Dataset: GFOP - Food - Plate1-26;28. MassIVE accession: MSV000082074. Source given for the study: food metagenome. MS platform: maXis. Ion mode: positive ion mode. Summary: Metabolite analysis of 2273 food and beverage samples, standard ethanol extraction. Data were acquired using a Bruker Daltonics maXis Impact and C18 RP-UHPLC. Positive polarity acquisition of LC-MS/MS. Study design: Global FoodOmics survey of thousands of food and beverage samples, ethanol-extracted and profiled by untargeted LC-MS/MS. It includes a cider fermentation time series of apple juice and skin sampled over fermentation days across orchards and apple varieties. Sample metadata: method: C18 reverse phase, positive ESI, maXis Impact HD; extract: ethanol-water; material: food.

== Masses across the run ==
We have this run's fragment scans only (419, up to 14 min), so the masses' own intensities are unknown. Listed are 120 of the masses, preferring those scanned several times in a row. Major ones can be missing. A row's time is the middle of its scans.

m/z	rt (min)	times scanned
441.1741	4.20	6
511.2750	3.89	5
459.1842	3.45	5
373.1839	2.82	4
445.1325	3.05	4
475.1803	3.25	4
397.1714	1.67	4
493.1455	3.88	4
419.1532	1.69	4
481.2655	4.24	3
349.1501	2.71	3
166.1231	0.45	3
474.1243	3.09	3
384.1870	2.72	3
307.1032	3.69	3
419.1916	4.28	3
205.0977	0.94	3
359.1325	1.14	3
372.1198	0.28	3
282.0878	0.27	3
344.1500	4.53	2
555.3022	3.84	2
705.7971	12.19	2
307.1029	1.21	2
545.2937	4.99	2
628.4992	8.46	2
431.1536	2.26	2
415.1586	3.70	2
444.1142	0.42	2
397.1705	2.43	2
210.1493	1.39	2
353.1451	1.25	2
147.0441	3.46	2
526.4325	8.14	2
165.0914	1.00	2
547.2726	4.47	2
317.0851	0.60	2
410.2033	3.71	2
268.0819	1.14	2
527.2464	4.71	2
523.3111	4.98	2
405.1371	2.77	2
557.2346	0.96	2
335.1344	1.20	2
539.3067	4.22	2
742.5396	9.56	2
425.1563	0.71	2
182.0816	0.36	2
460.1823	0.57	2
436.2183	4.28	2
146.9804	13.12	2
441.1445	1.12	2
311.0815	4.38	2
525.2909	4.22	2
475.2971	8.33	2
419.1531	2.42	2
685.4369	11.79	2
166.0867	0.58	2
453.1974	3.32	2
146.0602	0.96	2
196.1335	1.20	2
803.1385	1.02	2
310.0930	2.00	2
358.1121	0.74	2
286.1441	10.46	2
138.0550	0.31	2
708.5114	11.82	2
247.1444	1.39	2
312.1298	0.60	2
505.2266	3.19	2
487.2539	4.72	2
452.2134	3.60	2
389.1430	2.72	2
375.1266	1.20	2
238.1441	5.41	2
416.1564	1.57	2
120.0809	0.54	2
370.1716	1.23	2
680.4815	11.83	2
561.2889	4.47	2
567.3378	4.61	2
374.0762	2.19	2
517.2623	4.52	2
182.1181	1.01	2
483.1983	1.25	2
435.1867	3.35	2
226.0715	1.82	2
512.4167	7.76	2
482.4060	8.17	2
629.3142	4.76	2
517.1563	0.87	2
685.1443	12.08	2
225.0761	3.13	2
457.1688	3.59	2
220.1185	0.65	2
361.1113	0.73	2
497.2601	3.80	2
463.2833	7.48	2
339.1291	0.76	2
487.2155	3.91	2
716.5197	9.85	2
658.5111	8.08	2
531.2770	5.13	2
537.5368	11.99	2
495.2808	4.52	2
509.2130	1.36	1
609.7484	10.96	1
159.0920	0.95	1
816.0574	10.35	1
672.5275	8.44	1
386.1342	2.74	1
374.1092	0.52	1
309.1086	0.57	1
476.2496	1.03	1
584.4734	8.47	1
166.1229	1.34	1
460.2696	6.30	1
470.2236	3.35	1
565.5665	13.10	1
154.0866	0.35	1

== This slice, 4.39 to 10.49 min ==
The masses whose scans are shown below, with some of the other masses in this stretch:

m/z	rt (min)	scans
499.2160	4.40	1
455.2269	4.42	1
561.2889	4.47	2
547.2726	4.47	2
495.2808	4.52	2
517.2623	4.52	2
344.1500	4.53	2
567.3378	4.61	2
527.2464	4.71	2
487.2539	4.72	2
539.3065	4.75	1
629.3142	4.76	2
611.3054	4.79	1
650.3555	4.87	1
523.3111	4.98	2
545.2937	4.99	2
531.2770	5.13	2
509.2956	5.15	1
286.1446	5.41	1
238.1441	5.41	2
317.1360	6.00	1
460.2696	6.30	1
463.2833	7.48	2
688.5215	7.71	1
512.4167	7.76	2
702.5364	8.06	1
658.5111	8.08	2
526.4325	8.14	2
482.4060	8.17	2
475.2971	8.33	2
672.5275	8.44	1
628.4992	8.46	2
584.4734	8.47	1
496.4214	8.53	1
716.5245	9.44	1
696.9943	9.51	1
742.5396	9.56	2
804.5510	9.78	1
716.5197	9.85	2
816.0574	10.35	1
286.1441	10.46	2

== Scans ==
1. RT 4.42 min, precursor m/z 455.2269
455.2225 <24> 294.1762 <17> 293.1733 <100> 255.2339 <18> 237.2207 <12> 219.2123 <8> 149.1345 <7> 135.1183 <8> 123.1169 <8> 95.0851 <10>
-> Ion C21H36NaO9+, likely [M+Na]+ of C21H36O9; structure open.
Fragment ions:
455.2225 C21H36NaO9+ (precursor)
293.1733 C15H26NaO4+
237.2207 C16H29O+
123.1169 C9H15+
95.0851 C7H11+
Possible structures for C21H36O9 [M+Na]+ (probability):
Glucosyl (2E,6E,10x)-10,11-dihydroxy-2,6-farnesadienoate, CC(=CC(=O)OC1OC(CO)C(O)C(O)C1O)CCC=C(C)CCC(O)C(C)(C)O, p=0.15
other, p=0.85

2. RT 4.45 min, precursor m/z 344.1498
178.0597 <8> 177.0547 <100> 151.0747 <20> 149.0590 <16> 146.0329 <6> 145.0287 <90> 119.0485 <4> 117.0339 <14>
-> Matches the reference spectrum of n-feruloyl-3-methoxytyramine. Formula C19H21NO5, ion [M+H]+, structure COc1cc(C=CC(O)=NCCc2ccc(O)c(OC)c2)ccc1O.
Fragment ions:
177.0547 C10H9O3+
151.0747 C9H11O2+
149.0590 C9H9O2+
145.0287 C9H5O2+
119.0485 C8H7O+
117.0339 C8H5O+

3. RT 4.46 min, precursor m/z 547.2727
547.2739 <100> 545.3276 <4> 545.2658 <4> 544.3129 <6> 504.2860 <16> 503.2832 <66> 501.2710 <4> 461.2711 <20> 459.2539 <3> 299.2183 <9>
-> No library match. Formula: undetermined. Losses from the precursor: CO2 to 503.2832, C3H2O3 to 461.2711.

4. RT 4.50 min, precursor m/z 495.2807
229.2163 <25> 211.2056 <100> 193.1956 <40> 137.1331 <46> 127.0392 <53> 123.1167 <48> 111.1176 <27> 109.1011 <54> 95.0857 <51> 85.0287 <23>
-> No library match. Formula: undetermined. Low-mass fragments fit 137.1331 C10H17+, 127.0392 C6H7O3+, 123.1167 C9H15+, 109.1011 C8H13+, 95.0857 C7H11+, 85.0287 C4H5O2+.

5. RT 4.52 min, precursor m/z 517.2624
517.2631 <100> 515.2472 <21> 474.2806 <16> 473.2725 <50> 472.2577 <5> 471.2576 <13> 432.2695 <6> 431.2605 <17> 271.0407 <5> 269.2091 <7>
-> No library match. Formula: undetermined. Losses from the precursor: CO2 to 473.2725, C3H2O3 to 431.2605.

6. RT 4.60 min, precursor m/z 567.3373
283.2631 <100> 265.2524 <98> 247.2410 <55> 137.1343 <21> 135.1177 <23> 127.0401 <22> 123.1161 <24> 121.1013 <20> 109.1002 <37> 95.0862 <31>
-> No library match. Formula: undetermined. Low-mass fragments fit 121.1013 C9H13+.

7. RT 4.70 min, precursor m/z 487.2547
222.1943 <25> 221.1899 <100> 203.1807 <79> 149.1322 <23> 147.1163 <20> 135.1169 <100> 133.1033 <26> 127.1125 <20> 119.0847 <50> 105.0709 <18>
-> Composition C24H39O10+; not identified further.
Fragment ions:
221.1899 C15H25O+
149.1322 C11H17+
147.1163 C11H15+
135.1169 C10H15+
127.1125 C8H15O+
119.0847 C9H11+
105.0709 C8H9+

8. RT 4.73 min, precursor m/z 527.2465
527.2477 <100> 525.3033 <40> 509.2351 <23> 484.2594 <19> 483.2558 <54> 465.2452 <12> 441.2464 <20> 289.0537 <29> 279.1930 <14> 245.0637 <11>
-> Ion C24H40NaO11+, likely [M+Na]+ of C24H40O11; structure open.
Fragment ions:
527.2477 C24H40NaO11+ (precursor)
509.2351 C24H38NaO10+ (H2O lost)
483.2558 C23H40NaO9+ (CO2 lost)
465.2452 C23H38NaO8+ (CH2O3 lost)
441.2464 C21H38NaO8+ (C3H2O3 lost)
289.0537 C9H14NaO9+
279.1930 C15H28NaO3+
245.0637 C8H14NaO7+

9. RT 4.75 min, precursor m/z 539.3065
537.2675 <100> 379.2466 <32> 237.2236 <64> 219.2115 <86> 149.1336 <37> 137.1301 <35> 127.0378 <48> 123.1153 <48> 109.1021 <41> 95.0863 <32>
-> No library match. Formula: undetermined.

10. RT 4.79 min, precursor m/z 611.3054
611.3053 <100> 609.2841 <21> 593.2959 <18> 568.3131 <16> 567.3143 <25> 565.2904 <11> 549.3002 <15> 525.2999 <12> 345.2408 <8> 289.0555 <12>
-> Composition C29H48NaO12+; not identified further.

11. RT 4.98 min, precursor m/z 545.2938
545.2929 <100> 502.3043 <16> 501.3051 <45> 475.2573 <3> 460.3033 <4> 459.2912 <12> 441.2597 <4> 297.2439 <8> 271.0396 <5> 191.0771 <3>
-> Best ion formula, uncertain: C25H46NaO11+. This ion alone may not settle the call.
Fragment ions:
545.2929 C25H46NaO11+ (precursor)
501.3051 C24H46NaO9+ (CO2 lost)

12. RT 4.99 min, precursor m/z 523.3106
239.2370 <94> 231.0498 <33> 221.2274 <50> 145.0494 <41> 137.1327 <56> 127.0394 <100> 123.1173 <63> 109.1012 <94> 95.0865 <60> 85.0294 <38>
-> Ion C25H47O11+, likely [M+H]+ of C25H46O11; structure open.
Fragment ions:
239.2370 C16H31O+
231.0498 C9H11O7+
221.2274 C16H29+
145.0494 C6H9O4+
137.1327 C10H17+
127.0394 C6H7O3+
123.1173 C9H15+
109.1012 C8H13+
95.0865 C7H11+
85.0294 C4H5O2+

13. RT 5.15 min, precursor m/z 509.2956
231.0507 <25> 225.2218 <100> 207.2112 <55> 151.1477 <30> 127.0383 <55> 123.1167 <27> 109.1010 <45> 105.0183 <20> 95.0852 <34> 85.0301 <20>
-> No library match. Formula: undetermined. Low-mass fragments fit 123.1167 C9H15+, 109.1010 C8H13+, 105.0183 C3H5O4+, 95.0852 C7H11+.

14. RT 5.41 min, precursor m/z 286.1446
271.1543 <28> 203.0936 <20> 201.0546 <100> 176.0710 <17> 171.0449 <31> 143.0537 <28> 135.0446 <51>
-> Likely Piperine, O=C(C=CC=Cc1ccc2c(c1)OCO2)N1CCCCC1 (C17H19NO3, [M+H]+). Class: Benzodioxoles.
Fragment ions:
203.0936 C12H13NO2+•
201.0546 C12H9O3+ (*C(=O)C=CC=Cc1ccc2c(c1)OCO2)
176.0710 C10H10NO2+
171.0449 C11H7O2+
135.0446 C8H7O2+
Possible structures for C17H19NO3 [M+H]+ (probability):
Piperine, O=C(C=CC=Cc1ccc2c(c1)OCO2)N1CCCCC1, p=0.88
other, p=0.12

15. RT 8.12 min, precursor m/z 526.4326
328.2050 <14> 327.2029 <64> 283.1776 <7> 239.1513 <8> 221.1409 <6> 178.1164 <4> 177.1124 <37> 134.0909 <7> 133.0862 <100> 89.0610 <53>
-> Ion C27H60NO8+, likely [M+NH4]+ of C27H56O8; structure open.
Possible structures for C27H56O8 [M+NH4]+ (probability):
CCCCCCCCCCCCCOCCOCCOCCOCCOCCOCCOCCO, p=0.19
CCCCCCCCCCCC(C)OCCOCCOCCOCCOCCOCCOCCO (in silico), p=0.10
other, p=0.71

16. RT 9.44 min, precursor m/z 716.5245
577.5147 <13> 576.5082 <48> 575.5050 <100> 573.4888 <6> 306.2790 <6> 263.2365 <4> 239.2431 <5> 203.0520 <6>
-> phosphatidylethanolamine; PE 34:2; C39H74NO8P; [M+H]+.
Fragment ions:
575.5050 C37H67O4+
573.4888 C37H65O4+
306.2790 C20H36NO+
263.2365 C18H31O+

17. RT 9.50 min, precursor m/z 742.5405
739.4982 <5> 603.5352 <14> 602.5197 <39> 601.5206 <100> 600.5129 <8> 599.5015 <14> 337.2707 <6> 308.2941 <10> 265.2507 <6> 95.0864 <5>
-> [M+H]+ of PE 36:3, C41H76NO8P (rule-based lipid annotation).
Fragment ions:
603.5352 C39H71O4+
601.5206 C39H69O4+
600.5129 C35H71NO4P+
95.0864 C7H11+

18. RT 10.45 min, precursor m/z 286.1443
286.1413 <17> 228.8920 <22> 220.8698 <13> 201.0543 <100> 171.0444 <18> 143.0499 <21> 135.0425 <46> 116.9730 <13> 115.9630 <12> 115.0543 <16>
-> Composition C17H20NO3+; not identified further. Class: Benzodioxoles.
Fragment ions:
286.1413 C17H20NO3+ (precursor)
201.0543 C12H9O3+ (C5H11N lost)
171.0444 C11H7O2+
143.0499 C10H7O+
115.0543 C9H7+

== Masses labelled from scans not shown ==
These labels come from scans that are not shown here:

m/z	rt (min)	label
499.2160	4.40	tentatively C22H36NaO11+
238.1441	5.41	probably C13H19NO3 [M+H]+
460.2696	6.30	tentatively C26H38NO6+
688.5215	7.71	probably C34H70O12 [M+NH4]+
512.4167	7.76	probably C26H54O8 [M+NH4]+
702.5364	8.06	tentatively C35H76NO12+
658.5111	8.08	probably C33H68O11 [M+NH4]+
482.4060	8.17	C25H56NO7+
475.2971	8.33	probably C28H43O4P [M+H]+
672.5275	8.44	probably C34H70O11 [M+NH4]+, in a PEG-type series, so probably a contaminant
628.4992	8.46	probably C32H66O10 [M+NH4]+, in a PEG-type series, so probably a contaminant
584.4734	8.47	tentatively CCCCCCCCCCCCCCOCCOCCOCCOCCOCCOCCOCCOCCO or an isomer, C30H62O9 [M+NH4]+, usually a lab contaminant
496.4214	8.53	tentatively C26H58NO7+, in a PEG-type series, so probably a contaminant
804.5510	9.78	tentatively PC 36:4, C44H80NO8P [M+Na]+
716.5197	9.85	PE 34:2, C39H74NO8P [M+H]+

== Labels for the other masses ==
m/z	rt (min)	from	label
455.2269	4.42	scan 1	probably C21H36O9 [M+Na]+
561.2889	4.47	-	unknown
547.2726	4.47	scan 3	unknown
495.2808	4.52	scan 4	unknown
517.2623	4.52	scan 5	unknown
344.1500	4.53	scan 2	putatively n-feruloyl-3-methoxytyramine, C19H21NO5 [M+H]+
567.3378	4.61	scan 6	unknown
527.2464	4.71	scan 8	probably C24H40O11 [M+Na]+
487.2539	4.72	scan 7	C24H39O10+
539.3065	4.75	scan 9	unknown
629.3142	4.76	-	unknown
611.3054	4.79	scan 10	probably C29H48NaO12+
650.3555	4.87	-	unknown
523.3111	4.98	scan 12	probably C25H46O11 [M+H]+
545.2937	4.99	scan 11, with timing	probably [M+Na]+ of the molecule that gives 523.3111 (C25H46O11)
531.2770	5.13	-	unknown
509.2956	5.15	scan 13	unknown
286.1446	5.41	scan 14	likely Piperine, C17H19NO3 [M+H]+
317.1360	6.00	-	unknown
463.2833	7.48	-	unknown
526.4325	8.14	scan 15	probably C27H56O8 [M+NH4]+
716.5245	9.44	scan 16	PE 34:2, C39H74NO8P [M+H]+
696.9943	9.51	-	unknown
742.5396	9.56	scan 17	PE 36:3, C41H76NO8P [M+H]+
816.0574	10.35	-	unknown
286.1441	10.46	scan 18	C17H20NO3+

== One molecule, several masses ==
- At 4.98 min, 2 masses probably come from one molecule, C25H46O11: 523.3111 [M+H]+ and 545.2937 [M+Na]+.